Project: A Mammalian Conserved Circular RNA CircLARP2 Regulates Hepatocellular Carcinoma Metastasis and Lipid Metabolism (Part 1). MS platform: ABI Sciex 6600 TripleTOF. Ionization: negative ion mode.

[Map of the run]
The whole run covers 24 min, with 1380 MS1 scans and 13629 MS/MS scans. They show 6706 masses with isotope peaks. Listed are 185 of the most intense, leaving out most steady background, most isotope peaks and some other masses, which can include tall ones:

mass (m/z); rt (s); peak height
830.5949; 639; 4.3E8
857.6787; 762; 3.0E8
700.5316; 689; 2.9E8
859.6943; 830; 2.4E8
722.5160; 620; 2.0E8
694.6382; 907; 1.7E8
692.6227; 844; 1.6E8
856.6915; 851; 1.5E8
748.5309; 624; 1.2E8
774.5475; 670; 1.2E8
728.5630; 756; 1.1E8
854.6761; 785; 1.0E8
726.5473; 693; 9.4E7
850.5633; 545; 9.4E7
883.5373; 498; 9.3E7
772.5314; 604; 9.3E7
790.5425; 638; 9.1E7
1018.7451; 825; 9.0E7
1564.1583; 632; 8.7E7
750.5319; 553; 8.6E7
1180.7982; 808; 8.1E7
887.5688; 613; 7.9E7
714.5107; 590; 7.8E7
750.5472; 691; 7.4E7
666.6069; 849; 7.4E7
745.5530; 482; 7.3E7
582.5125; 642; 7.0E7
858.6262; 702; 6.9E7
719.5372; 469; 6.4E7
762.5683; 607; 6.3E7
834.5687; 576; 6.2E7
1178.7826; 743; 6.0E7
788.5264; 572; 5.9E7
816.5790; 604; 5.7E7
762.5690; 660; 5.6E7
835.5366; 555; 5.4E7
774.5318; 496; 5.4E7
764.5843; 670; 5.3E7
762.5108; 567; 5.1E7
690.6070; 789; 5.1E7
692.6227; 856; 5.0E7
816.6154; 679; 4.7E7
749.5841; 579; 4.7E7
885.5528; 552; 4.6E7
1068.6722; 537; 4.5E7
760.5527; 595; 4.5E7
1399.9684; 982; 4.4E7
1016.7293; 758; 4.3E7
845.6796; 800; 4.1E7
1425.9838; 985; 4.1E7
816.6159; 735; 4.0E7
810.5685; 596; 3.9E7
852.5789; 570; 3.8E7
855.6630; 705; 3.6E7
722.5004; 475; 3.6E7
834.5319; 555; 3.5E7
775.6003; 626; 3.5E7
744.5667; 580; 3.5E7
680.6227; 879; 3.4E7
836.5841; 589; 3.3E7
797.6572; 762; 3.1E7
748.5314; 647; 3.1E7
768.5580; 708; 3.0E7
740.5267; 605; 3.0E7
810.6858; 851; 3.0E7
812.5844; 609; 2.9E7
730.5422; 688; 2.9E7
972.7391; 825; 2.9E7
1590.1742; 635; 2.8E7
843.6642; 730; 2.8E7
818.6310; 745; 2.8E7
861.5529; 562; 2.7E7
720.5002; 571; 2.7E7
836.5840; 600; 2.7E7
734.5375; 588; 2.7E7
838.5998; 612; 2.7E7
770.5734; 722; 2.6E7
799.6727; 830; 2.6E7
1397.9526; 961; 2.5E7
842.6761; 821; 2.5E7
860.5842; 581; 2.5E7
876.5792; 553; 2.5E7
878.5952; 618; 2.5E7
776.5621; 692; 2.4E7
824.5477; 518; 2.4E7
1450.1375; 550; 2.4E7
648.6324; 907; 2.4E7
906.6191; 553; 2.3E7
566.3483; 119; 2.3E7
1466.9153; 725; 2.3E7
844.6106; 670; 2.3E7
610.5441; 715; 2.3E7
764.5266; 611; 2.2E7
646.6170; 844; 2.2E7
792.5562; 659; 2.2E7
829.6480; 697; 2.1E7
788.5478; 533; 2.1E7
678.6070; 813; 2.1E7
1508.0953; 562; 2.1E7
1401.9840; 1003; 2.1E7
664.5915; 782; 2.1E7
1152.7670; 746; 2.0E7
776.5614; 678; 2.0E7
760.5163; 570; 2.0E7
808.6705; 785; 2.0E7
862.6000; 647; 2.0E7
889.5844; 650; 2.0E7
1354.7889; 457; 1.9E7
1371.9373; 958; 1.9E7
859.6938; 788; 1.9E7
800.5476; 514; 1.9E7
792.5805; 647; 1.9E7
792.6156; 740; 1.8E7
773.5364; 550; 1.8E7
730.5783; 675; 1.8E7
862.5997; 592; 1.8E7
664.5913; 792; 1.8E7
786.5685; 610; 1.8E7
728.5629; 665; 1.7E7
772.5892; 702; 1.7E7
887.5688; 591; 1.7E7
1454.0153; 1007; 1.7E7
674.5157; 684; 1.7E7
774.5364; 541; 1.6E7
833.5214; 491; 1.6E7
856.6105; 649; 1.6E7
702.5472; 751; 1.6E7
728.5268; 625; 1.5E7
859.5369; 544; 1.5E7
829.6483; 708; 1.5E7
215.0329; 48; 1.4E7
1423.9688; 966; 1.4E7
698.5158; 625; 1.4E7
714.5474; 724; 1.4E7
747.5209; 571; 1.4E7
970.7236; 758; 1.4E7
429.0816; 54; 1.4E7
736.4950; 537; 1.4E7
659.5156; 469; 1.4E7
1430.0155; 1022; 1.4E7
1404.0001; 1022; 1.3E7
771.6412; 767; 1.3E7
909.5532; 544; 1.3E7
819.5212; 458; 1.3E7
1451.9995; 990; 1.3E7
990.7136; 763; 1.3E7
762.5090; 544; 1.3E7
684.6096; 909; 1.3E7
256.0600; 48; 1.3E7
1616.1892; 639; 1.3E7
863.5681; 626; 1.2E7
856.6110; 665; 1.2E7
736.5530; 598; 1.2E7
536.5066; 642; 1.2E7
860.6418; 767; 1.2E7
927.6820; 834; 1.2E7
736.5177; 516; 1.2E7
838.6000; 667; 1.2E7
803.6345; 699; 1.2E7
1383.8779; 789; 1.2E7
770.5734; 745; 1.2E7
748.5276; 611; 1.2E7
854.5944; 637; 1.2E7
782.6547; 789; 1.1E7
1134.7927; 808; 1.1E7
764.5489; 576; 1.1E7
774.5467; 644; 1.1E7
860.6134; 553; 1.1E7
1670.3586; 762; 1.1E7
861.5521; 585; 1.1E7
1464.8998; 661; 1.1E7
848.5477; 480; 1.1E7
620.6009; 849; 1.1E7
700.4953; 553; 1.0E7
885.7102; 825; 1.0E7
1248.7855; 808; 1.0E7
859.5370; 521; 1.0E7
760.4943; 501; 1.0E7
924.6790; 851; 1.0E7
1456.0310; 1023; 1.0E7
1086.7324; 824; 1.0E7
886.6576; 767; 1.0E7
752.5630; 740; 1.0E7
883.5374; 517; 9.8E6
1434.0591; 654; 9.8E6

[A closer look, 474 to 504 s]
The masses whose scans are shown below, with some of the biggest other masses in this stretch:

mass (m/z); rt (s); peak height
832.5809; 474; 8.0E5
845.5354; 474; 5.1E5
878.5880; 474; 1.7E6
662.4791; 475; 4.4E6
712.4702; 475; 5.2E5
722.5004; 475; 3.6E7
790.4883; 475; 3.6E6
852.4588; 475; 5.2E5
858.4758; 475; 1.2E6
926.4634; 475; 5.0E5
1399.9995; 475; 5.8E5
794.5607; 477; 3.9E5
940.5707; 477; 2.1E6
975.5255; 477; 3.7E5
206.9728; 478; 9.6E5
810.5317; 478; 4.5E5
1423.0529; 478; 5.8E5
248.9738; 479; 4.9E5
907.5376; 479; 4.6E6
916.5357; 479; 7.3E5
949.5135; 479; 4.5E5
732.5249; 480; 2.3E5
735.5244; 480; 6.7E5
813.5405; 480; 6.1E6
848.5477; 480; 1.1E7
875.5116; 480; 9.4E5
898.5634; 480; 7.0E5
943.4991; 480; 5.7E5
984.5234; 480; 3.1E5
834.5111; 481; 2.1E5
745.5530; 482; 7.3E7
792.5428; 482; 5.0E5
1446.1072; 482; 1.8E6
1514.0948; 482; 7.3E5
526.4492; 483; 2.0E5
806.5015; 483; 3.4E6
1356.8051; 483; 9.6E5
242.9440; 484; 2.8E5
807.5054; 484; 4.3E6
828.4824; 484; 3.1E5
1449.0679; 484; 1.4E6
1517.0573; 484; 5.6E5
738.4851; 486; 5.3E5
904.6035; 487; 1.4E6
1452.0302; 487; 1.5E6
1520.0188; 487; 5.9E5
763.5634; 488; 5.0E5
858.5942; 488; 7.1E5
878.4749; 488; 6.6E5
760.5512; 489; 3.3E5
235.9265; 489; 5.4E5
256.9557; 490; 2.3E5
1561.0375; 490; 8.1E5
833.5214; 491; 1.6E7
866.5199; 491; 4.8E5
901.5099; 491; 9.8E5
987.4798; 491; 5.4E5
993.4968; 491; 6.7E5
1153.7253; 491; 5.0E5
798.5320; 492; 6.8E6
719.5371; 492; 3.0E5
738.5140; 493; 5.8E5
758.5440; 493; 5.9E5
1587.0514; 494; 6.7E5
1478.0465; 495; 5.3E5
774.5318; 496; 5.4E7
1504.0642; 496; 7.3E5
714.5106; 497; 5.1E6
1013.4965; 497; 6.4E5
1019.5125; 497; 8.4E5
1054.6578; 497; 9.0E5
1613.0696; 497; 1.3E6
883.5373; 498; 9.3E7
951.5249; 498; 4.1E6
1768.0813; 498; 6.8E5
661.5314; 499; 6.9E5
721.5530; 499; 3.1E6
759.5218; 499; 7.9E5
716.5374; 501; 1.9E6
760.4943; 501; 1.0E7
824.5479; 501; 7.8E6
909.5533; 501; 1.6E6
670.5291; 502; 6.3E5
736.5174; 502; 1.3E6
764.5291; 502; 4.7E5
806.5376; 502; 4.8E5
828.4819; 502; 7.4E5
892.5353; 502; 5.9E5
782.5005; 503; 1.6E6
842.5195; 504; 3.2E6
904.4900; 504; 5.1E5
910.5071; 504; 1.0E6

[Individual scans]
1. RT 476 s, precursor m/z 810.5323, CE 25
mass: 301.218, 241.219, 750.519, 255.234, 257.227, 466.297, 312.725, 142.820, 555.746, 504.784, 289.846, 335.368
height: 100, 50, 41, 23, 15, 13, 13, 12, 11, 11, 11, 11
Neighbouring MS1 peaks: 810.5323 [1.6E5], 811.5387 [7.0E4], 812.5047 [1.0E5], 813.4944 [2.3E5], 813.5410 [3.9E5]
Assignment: Ion C44H77NO10P-, likely [M+HCOO]- of C43H76NO8P; structure open. (p = 0.96). Class: Glycerophospholipids.
Peaks:
- m/z 241.219 C15H29O2-
- m/z 255.234 C16H31O2-
- m/z 257.227 C19H29-
- m/z 301.218 C20H29O2-

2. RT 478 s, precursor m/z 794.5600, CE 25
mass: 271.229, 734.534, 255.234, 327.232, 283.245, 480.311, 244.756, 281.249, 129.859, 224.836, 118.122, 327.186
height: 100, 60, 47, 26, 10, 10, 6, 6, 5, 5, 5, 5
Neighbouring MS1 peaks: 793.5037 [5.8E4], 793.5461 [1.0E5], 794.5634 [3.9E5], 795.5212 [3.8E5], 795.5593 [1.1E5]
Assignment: Ion formula probably C41H81NO11P-. (p = 0.60).
Peaks:
- m/z 255.234 C16H31O2-
- m/z 271.229 C16H31O3-
- m/z 281.249 C18H33O2-
- m/z 283.245 C21H31-
- m/z 327.232 C15H36O5P-
- m/z 480.311 C23H47NO7P-

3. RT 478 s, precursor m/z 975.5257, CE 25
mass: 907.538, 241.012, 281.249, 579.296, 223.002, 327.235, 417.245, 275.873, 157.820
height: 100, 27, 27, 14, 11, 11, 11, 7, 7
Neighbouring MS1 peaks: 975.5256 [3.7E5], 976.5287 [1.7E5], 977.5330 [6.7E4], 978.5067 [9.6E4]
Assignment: Tentatively the lipid PI 40:7 (C49H81O13P, [M-H+HCOONa]-). Another ion of the same compound would help confirm this. (p = 0.66).
Peaks:
- m/z 281.249 C18H33O2-
- m/z 417.245 C28H33O3-
- m/z 907.538 C49H80O13P- (loss of CHNaO2)

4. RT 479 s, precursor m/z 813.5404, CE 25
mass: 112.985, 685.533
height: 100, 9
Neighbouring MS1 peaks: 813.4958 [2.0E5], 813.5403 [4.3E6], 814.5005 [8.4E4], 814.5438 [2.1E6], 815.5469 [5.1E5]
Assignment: Composition C41H79N2NaO10P-; not identified further. Another ion of the same compound would help confirm this.

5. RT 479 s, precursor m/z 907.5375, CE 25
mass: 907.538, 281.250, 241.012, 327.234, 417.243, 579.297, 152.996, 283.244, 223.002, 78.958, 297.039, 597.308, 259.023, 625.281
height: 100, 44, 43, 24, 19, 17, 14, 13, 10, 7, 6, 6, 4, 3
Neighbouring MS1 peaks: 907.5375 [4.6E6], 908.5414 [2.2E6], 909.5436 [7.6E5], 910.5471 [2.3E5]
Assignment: Elutes with scan 3, and the two masses fit one molecule, C49H81O13P, as [M-H+HCOONa]- there and [M-H]- here. PI 18:1_22:6, C49H81O13P, [M-H]-; phosphatidylinositol by its class-specific fragments.
Peaks:
- m/z 152.996 C3H6O5P-
- m/z 223.002 C6H8O7P-
- m/z 241.012 C6H10O8P-
- m/z 259.023 C6H12O9P-
- m/z 281.250 C18H33O2-
- m/z 283.244 C21H31-
- m/z 297.039 C9H14O9P-
- m/z 327.234 C22H31O2-
- m/z 417.243 C21H38O6P-
- m/z 579.297 C27H48O11P-
- m/z 625.281 C31H46O11P-
- m/z 907.538 precursor

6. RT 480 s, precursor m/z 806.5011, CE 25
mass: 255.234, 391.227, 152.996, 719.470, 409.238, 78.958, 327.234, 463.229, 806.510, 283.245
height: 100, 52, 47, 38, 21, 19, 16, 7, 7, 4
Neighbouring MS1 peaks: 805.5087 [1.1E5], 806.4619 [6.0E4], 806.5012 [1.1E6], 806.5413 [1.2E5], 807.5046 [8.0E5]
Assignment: PS 16:0_22:6, C44H74NO10P, [M-H]-; phosphatidylserine by its class-specific fragments.
Peaks:
- m/z 152.996 C3H6O5P-
- m/z 255.234 C16H31O2-
- m/z 327.234 C22H31O2-
- m/z 391.227 C19H36O6P-
- m/z 409.238 C19H38O7P-
- m/z 806.510 precursor

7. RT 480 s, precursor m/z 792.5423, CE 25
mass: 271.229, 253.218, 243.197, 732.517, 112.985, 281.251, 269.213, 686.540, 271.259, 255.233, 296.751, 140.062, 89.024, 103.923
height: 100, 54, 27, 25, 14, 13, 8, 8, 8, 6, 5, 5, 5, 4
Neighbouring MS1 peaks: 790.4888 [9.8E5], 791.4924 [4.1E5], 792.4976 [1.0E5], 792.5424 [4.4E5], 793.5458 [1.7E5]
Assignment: Ion C41H79NO11P-, likely [M+HCOO]- of C40H78NO9P; structure open. (p = 0.95). Class: Glycerophospholipids.
Peaks:
- m/z 89.024 C3H5O3-
- m/z 243.197 C14H27O3-
- m/z 253.218 C16H29O2-
- m/z 269.213 C16H29O3-
- m/z 271.229 C16H31O3-

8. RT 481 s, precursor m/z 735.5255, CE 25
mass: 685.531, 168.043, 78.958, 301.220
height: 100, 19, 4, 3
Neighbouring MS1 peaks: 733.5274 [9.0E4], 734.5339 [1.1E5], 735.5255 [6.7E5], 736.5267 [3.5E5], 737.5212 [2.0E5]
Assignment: Ion formula probably C39H77ClN2O6P-.

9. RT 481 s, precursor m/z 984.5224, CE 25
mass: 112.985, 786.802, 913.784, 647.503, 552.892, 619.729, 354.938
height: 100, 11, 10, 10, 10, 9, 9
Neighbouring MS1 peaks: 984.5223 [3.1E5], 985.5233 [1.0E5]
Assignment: Ion formula probably C49H78NO19-. Some main peaks are unassigned, so the spectrum may be mixed.

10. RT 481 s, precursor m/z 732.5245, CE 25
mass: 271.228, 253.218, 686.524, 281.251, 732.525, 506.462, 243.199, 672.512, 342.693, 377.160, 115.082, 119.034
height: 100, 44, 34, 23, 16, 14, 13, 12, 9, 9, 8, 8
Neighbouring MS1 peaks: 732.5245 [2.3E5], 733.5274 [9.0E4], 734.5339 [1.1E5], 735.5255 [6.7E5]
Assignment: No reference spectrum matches. Candidate ion formulas, none certain: C38H76N3O6P2- 0.11.

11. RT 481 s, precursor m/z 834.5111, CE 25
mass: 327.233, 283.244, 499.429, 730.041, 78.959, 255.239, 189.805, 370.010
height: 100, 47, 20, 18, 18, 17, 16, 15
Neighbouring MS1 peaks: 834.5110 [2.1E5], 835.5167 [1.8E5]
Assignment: Ion C49H73NO8P-, likely [M-H]- of C49H74NO8P; structure open. (p = 0.84). Class: Glycerophospholipids.
Peaks:
- m/z 78.959 O3P-
- m/z 283.244 C21H31-
- m/z 327.233 C22H31O2-
- m/z 499.429 C30H60O3P-

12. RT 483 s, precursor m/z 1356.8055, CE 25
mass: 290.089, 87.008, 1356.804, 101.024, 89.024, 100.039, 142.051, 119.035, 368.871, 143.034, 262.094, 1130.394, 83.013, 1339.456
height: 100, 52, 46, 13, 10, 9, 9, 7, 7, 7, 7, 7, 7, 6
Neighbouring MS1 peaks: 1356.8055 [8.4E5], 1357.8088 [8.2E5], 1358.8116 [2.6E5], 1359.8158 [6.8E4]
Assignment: Ion formula probably C65H118N3O26-. (p = 0.66).
Peaks:
- m/z 89.024 C3H5O3-
- m/z 119.035 C4H7O4-
- m/z 142.051 C6H8NO3-
- m/z 262.094 C10H16NO7-
- m/z 290.089 C11H16NO8-
- m/z 1356.804 precursor

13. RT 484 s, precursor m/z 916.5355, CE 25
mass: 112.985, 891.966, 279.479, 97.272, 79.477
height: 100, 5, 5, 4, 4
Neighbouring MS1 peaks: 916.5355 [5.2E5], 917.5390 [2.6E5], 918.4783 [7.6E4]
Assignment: Ion formula probably C48H80NNaO12P-. Another ion of the same compound would help confirm this.

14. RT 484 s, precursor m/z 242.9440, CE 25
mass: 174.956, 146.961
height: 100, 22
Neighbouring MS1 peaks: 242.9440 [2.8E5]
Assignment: Likely inorganic or metal-containing ion. (p = 0.65)

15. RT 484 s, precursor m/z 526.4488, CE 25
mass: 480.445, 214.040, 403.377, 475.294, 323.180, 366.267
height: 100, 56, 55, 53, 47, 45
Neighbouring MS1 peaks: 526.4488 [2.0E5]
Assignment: Ion formula probably C31H60NO5-. Some main peaks are unassigned, so the spectrum may be mixed.

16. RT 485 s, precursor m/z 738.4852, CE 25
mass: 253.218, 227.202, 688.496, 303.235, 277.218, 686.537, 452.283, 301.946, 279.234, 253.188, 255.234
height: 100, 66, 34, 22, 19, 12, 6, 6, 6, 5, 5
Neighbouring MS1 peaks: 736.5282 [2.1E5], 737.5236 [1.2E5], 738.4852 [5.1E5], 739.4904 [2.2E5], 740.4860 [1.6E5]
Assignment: Ion C38H74ClNO8P-, likely [M+Cl]- of C38H74NO8P; structure open. (p = 0.86). Class: Glycerophospholipids.
Peaks:
- m/z 227.202 C14H27O2-
- m/z 253.218 C16H29O2-
- m/z 255.234 C16H31O2-
- m/z 277.218 C18H29O2-
- m/z 279.234 C18H31O2-
- m/z 303.235 C20H31O2-

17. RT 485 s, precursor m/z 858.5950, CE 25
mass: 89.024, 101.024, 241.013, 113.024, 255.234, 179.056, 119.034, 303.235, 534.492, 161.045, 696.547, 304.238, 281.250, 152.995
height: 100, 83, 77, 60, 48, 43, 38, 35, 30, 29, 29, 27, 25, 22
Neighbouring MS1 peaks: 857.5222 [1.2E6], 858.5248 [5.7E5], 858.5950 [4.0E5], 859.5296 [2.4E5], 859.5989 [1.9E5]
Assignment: Ion formula probably C46H84NO13-. The spectrum may be mixed.

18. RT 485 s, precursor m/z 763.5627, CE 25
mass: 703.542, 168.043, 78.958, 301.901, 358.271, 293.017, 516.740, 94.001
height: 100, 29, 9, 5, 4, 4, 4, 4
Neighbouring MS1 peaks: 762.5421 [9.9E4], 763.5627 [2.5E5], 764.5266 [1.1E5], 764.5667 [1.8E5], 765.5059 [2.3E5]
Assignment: Ion C40H80N2O9P-, likely [M+HCOO]- of C39H79N2O7P; structure open. (p = 0.89).
Peaks:
- m/z 168.043 C4H11NO4P-
- m/z 703.542 C38H76N2O7P- (loss of C2H4O2)

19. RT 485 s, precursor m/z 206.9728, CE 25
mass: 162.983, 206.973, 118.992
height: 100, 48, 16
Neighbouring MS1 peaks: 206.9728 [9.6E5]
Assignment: Likely inorganic or metal-containing ion. This scan alone may not settle the call. (p = 0.78)

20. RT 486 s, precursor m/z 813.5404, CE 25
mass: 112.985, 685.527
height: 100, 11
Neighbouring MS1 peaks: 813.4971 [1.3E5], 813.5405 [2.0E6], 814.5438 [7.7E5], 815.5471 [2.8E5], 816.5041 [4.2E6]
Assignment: Elutes with scan 8, and together they fit one molecule, C39H77N2O6P, as [M+Cl]- there and [M+CF3COO]- here. Without that clue: Composition C41H79N2NaO10P-; not identified further. Another ion of the same compound would help confirm this.

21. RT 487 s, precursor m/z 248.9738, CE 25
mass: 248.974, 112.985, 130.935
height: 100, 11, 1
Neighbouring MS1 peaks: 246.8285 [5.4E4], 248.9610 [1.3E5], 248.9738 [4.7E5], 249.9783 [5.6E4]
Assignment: Likely inorganic or metal-containing ion. This scan alone may not settle the call. (p = 0.78)

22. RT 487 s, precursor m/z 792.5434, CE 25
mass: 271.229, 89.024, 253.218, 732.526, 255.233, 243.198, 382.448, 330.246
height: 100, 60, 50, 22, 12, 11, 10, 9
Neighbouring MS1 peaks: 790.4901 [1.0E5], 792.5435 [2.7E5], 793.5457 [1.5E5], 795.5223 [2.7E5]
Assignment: Ion C41H79NO11P-, likely [M+HCOO]- of C40H78NO9P; structure open. (p = 0.85). Class: Glycerophospholipids.
Peaks:
- m/z 243.198 C14H27O3-
- m/z 253.218 C16H29O2-
- m/z 271.229 C16H31O3-
- m/z 330.246 C21H32NO2-

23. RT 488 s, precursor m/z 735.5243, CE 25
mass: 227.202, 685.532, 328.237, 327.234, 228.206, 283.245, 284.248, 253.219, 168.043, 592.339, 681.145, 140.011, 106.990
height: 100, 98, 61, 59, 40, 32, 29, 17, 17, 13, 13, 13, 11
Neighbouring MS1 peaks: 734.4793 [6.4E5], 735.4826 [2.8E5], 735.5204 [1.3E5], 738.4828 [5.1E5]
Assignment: Ion C39H77ClN2O6P-, likely [M+Cl]- of C39H77N2O6P; structure open. This scan alone may not settle the call. (p = 0.78) The spectrum may be mixed.
Peaks:
- m/z 227.202 C14H27O2-
- m/z 253.219 C16H29O2-
- m/z 283.245 C21H31-

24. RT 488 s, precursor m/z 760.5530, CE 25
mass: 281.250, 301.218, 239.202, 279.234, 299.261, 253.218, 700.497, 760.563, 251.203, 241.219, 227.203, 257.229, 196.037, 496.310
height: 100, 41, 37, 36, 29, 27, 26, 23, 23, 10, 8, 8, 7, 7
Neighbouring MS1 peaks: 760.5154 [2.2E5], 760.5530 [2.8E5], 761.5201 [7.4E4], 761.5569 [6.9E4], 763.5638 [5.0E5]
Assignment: Ion formula probably C41H79NO9P-. The call may need more than this one scan. (p = 0.68).
Peaks:
- m/z 227.203 C14H27O2-
- m/z 239.202 C15H27O2-
- m/z 251.203 C16H27O2-
- m/z 253.218 C16H29O2-
- m/z 257.229 C19H29-
- m/z 279.234 C18H31O2-
- m/z 281.250 C18H33O2-
- m/z 301.218 C20H29O2-

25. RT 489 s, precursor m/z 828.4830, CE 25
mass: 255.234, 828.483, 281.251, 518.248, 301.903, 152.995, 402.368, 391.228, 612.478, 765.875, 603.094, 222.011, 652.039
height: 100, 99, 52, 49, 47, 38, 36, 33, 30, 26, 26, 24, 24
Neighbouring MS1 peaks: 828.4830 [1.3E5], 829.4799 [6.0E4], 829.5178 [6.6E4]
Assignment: Elutes with scan 6, and the two masses fit one molecule, C44H74NO10P, as [M-H]- there and [M+Na-2H]- here. So this ion is probably C44H72NNaO10P-.

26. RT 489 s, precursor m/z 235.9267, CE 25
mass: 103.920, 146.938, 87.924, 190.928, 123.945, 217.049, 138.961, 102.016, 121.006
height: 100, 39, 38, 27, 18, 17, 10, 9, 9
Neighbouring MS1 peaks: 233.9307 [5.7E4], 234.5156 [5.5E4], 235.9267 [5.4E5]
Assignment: Likely inorganic or metal-containing ion. (p = 0.80)

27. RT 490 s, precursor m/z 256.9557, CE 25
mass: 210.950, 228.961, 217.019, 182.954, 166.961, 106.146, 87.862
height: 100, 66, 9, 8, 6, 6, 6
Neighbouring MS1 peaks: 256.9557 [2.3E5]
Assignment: Likely inorganic or metal-containing ion. (p = 0.80)

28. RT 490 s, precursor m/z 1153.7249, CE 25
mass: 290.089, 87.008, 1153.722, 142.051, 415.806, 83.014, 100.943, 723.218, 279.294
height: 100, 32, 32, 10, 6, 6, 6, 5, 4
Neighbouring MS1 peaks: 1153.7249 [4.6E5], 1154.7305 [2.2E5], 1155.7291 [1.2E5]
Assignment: Ion C57H105N2O21-, likely [M-H]- of C57H106N2O21; structure open. (p = 0.82).
Peaks:
- m/z 83.014 C4H3O2-
- m/z 142.051 C6H8NO3-
- m/z 290.089 C11H16NO8-
- m/z 1153.722 precursor
Structure candidates for C57H106N2O21 [M-H]-, most likely first:
- 26% GM3 d18:0/16:0, CCCCCCCCCCCCCCCC(=O)NC(COC1OC(CO)C(OC2OC(CO)C(O)C(OC3(C(=O)O)CC(O)C(NC(C)=O)C(C(O)C(O)CO)O3)C2O)C(O)C1O)C(O)CCCCCCCCCCCCCCC
- 16% GM3 d20:0/14:0, CCCCCCCCCCCCCCCCCC(O)C(COC1OC(CO)C(OC2OC(CO)C(O)C(OC3(C(=O)O)CC(O)C(NC(C)=O)C(C(O)C(O)CO)O3)C2O)C(O)C1O)NC(=O)CCCCCCCCCCCCC
- 5% CCCCCCCCCCCCCCCCCCC(=O)NC(COC1OC(CO)C(OC2OC(CO)C(O)C(OC3(C(=O)O)CC(O)C(NC(C)=O)C(C(O)C(O)CO)O3)C2O)C(O)C1O)C(O)CCCCCCCCCCCC
- 53% none of these

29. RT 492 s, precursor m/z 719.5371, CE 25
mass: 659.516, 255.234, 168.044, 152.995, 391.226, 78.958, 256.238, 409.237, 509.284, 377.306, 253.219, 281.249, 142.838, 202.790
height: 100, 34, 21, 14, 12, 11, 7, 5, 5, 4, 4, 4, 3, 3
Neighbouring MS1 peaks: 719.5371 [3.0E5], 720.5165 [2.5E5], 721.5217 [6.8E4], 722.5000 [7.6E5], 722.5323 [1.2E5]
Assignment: Fragments are those of a sphingomyelin. Mass fits SM 32:1;O2, C37H75N2O6P, as [M+HCOO]-.
Peaks:
- m/z 168.044 C4H11NO4P-
- m/z 255.234 C16H31O2-
- m/z 409.237 C19H38O7P-
- m/z 659.516 C36H72N2O6P- (loss of C2H4O2)

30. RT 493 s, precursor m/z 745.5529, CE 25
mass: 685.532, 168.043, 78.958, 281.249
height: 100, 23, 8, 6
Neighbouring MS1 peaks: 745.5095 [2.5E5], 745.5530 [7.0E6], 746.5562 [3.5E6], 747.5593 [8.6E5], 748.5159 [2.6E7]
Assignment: Comes out with scan 23, and the two masses fit one molecule, C39H77N2O6P, as [M+Cl]- there and [M+HCOO]- here. Lipid: SM 34:2;O2 (C39H77N2O6P, [M+HCOO]-).
Peaks:
- m/z 168.043 C4H11NO4P-
- m/z 281.249 C18H33O2-
- m/z 685.532 C38H74N2O6P- (loss of C2H4O2)

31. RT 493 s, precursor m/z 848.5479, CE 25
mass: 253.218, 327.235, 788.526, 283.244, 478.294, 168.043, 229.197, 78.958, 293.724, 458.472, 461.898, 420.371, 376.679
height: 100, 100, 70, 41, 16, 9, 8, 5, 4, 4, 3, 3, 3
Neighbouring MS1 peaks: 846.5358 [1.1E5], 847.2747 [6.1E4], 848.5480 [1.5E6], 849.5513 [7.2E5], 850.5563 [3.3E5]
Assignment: Fragments are those of a phosphatidylcholine. Mass fits PC 16:1_22:6, C46H78NO8P, as [M+HCOO]-. Chain lengths come from the fragments; sn-positions and double-bond positions are open.
Peaks:
- m/z 168.043 C4H11NO4P-
- m/z 229.197 C17H25-
- m/z 253.218 C16H29O2-
- m/z 283.244 C21H31-
- m/z 327.235 C22H31O2-
- m/z 478.294 C23H45NO7P-
- m/z 788.526 C45H75NO8P- (loss of C2H4O2)

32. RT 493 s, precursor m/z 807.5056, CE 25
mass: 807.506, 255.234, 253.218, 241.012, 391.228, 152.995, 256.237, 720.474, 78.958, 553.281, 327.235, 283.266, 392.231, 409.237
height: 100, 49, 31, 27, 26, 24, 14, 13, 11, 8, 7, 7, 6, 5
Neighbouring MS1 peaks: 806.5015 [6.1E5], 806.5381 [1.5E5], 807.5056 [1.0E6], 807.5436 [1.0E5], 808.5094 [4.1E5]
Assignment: Level 3: PI 16:0_16:1 | C41H77O13P | [M-H]-.
Peaks:
- m/z 152.995 C3H6O5P-
- m/z 241.012 C6H10O8P-
- m/z 253.218 C16H29O2-
- m/z 255.234 C16H31O2-
- m/z 327.235 C22H31O2-
- m/z 409.237 C19H38O7P-
- m/z 553.281 C25H46O11P-
- m/z 807.506 precursor

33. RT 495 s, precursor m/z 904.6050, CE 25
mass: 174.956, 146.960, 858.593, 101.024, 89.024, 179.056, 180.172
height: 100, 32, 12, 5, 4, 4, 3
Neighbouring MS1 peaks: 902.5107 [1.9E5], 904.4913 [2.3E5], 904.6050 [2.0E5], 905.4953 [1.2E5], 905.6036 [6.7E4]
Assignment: Composition C47H86NO15-; not identified further. This scan alone may not settle the call. Some main peaks are unassigned, so the spectrum may be mixed. The spectrum may be mixed.

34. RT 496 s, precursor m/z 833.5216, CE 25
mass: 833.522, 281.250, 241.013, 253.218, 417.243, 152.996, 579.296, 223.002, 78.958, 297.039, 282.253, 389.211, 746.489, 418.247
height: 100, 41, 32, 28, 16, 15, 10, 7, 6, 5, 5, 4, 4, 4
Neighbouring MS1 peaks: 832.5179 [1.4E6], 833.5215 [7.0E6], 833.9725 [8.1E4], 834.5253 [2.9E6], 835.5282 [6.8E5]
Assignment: Fragments are those of a phosphatidylinositol. Mass fits PI 16:1_18:1, C43H79O13P, as [M-H]-.
Peaks:
- m/z 152.996 C3H6O5P-
- m/z 223.002 C6H8O7P-
- m/z 241.013 C6H10O8P-
- m/z 253.218 C16H29O2-
- m/z 281.250 C18H33O2-
- m/z 297.039 C9H14O9P-
- m/z 389.211 C19H34O6P-
- m/z 417.243 C21H38O6P-
- m/z 579.296 C27H48O11P-
- m/z 833.522 precursor

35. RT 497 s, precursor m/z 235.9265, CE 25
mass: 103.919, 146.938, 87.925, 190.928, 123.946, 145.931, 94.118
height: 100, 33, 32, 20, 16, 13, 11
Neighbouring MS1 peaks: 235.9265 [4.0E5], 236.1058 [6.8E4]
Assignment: Likely inorganic or metal-containing ion. (p = 0.80)

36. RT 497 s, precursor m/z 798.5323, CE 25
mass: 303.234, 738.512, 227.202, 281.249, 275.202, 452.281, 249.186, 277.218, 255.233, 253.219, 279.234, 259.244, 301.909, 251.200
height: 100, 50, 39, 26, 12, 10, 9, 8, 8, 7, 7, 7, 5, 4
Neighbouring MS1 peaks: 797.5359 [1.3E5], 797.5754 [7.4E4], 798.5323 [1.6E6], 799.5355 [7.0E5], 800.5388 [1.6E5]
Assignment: phosphatidylcholine; PC 14:0_20:4; C42H76NO8P; [M+HCOO]-.
Peaks:
- m/z 227.202 C14H27O2-
- m/z 249.186 C16H25O2-
- m/z 253.219 C16H29O2-
- m/z 255.233 C16H31O2-
- m/z 259.244 C19H31-
- m/z 275.202 C18H27O2-
- m/z 277.218 C18H29O2-
- m/z 279.234 C18H31O2-
- m/z 281.249 C18H33O2-
- m/z 303.234 C20H31O2-
- m/z 452.281 C21H43NO7P-
- m/z 738.512 C41H73NO8P- (loss of C2H4O2)

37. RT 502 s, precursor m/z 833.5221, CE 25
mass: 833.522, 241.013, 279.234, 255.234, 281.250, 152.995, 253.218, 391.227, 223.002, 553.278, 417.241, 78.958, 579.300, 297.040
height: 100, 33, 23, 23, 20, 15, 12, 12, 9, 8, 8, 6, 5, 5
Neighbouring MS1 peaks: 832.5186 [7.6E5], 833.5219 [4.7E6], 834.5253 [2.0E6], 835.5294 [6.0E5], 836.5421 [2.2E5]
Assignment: Lipid: PI 34:2 (C43H79O13P, [M-H]-).
Peaks:
- m/z 152.995 C3H6O5P-
- m/z 223.002 C6H8O7P-
- m/z 241.013 C6H10O8P-
- m/z 253.218 C16H29O2-
- m/z 255.234 C16H31O2-
- m/z 279.234 C18H31O2-
- m/z 281.250 C18H33O2-
- m/z 297.040 C9H14O9P-
- m/z 391.227 C19H36O6P-
- m/z 417.241 C21H38O6P-
- m/z 833.522 precursor

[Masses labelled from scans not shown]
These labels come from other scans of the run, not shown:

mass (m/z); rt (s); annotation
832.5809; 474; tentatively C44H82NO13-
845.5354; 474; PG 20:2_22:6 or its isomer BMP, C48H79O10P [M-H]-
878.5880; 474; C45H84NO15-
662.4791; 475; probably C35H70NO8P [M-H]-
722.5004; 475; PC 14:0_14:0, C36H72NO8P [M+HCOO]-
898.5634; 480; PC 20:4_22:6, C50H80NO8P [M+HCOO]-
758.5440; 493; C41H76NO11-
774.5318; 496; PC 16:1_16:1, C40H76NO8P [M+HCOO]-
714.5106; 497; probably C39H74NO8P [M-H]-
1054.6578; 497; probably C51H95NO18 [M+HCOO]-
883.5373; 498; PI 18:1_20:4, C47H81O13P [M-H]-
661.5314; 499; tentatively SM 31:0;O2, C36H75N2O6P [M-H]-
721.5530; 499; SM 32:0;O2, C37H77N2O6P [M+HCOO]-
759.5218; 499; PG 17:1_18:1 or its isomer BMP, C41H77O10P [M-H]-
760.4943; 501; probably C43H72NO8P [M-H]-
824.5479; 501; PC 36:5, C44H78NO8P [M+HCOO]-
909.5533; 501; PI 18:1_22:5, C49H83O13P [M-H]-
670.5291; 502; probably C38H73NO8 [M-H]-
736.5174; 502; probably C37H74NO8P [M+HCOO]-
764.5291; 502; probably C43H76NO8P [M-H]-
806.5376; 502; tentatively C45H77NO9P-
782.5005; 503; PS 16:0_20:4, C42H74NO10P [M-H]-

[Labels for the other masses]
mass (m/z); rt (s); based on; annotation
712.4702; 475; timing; probably [M+Cl]- of the molecule that gives 722.5004 (PC 14:0_14:0)
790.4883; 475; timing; probably [M+HCOO+HCOONa]- of the molecule that gives 722.5004 (PC 14:0_14:0)
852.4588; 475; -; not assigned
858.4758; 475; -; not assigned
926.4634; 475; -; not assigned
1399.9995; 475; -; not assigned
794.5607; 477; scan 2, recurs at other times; tentatively C41H81NO11P- (perhaps background, or a peak's tail)
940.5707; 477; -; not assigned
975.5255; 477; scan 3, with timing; probably [M-H+HCOONa]- of the molecule that gives 907.5376 (PI 18:1_22:6)
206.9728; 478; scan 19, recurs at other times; probably an inorganic or metal-containing ion (perhaps background, or a peak's tail)
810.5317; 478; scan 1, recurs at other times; probably C43H76NO8P [M+HCOO]- (perhaps background, or a peak's tail)
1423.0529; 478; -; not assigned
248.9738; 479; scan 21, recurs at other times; probably an inorganic or metal-containing ion (perhaps background, or a peak's tail)
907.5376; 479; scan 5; PI 18:1_22:6, C49H81O13P [M-H]-
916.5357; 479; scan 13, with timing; probably [M+HCOO+HCOONa]- of the molecule that gives 848.5477 (PC 16:1_22:6)
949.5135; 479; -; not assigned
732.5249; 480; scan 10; not assigned
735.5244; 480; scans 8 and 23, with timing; probably [M+Cl]- of the molecule that gives 745.5530 (SM 34:2;O2)
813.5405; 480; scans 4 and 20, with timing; probably [M+HCOO+HCOONa]- of the molecule that gives 745.5530 (SM 34:2;O2)
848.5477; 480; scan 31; PC 16:1_22:6, C46H78NO8P [M+HCOO]-
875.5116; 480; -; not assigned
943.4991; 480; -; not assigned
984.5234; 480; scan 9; tentatively C49H78NO19- (the spectrum may be mixed)
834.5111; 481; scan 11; probably C49H74NO8P [M-H]-
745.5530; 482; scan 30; SM 34:2;O2, C39H77N2O6P [M+HCOO]-
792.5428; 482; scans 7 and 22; probably C40H78NO9P [M+HCOO]-
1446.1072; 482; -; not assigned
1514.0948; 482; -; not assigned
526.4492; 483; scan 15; tentatively C31H60NO5- (the spectrum may be mixed)
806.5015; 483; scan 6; PS 16:0_22:6, C44H74NO10P [M-H]-
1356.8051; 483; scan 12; tentatively C65H118N3O26-
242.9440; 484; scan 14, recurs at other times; probably an inorganic or metal-containing ion (perhaps background, or a peak's tail)
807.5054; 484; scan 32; PI 16:0_16:1, C41H77O13P [M-H]-
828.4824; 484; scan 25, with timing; probably [M+Na-2H]- of the molecule that gives 806.5015 (PS 16:0_22:6)
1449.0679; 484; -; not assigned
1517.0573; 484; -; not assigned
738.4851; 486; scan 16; probably C38H74NO8P [M+Cl]-
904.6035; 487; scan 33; probably C47H86NO15- (the spectrum may be mixed)
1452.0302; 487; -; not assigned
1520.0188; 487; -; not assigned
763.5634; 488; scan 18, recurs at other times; probably C39H79N2O7P [M+HCOO]- (perhaps background, or a peak's tail)
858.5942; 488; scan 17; tentatively C46H84NO13- (the spectrum may be mixed)
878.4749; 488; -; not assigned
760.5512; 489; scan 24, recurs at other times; tentatively C41H79NO9P- (perhaps background, or a peak's tail)
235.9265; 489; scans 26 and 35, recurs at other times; probably an inorganic or metal-containing ion (perhaps background, or a peak's tail)
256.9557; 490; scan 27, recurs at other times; probably an inorganic or metal-containing ion (perhaps background, or a peak's tail)
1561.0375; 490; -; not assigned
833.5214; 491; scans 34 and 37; PI 16:1_18:1, C43H79O13P [M-H]-
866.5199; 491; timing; probably [M+HCOO+HCOONa]- of the molecule that gives 798.5320 (PC 14:0_20:4)
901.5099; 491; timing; probably [M-H+HCOONa]- of the molecule that gives 833.5214 (PI 16:1_18:1)
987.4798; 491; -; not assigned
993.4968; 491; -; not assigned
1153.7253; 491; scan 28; probably C57H106N2O21 [M-H]-
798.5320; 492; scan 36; PC 14:0_20:4, C42H76NO8P [M+HCOO]-
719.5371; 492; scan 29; SM 32:1;O2, C37H75N2O6P [M+HCOO]-
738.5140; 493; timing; probably an in-source fragment of the molecule that gives 798.5320 (PC 14:0_20:4)
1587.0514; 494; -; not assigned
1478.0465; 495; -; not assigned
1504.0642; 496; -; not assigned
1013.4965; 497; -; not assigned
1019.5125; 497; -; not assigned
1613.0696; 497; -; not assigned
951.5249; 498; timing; probably [M-H+HCOONa]- of the molecule that gives 883.5373 (PI 18:1_20:4)
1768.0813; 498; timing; probably [2M-H]- of the molecule that gives 883.5373 (PI 18:1_20:4)
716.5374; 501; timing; probably [M+HCOO]- of the molecule that gives 670.5291 (C38H73NO8)
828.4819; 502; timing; probably [M-H+HCOONa]- of the molecule that gives 760.4943 (C43H72NO8P)
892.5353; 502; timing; probably [M+HCOO+HCOONa]- of the molecule that gives 824.5479 (PC 36:5)
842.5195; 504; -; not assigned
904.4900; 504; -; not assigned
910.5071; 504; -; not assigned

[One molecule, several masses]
- At 475 s, 3 masses probably come from one molecule, PC 14:0_14:0 (C36H72NO8P): 722.5004 [M+HCOO]-, 712.4702 [M+Cl]- and 790.4883 [M+HCOO+HCOONa]-.
- At 479 s, 2 masses probably come from one molecule, PI 18:1_22:6 (C49H81O13P): 907.5376 [M-H]- and 975.5255 [M-H+HCOONa]-.
- At 480 s, 2 masses probably come from one molecule, PC 16:1_22:6 (C46H78NO8P): 848.5477 [M+HCOO]- and 916.5357 [M+HCOO+HCOONa]-.
- At 482 s, 3 masses probably come from one molecule, SM 34:2;O2 (C39H77N2O6P): 745.5530 [M+HCOO]-, 735.5244 [M+Cl]- and 813.5405 [M+HCOO+HCOONa]-.
- At 483 s, 2 masses probably come from one molecule, PS 16:0_22:6 (C44H74NO10P): 806.5015 [M-H]- and 828.4824 [M+Na-2H]-.
- At 491 s, 2 masses probably come from one molecule, PI 16:1_18:1 (C43H79O13P): 833.5214 [M-H]- and 901.5099 [M-H+HCOONa]-.
- At 492 s, 3 masses probably come from one molecule, PC 14:0_20:4 (C42H76NO8P): 798.5320 [M+HCOO]-, 866.5199 [M+HCOO+HCOONa]- and 738.5140 fragment.
- At 498 s, 3 masses probably come from one molecule, PI 18:1_20:4 (C47H81O13P): 883.5373 [M-H]-, 951.5249 [M-H+HCOONa]- and 1768.0813 [2M-H]-.
- At 501 s, 2 masses probably come from one molecule, PC 36:5 (C44H78NO8P): 824.5479 [M+HCOO]- and 892.5353 [M+HCOO+HCOONa]-.
- At 501 s, 2 masses probably come from one molecule, C43H72NO8P: 760.4943 [M-H]- and 828.4819 [M-H+HCOONa]-.
- At 502 s, 2 masses probably come from one molecule, C38H73NO8: 670.5291 [M-H]- and 716.5374 [M+HCOO]-.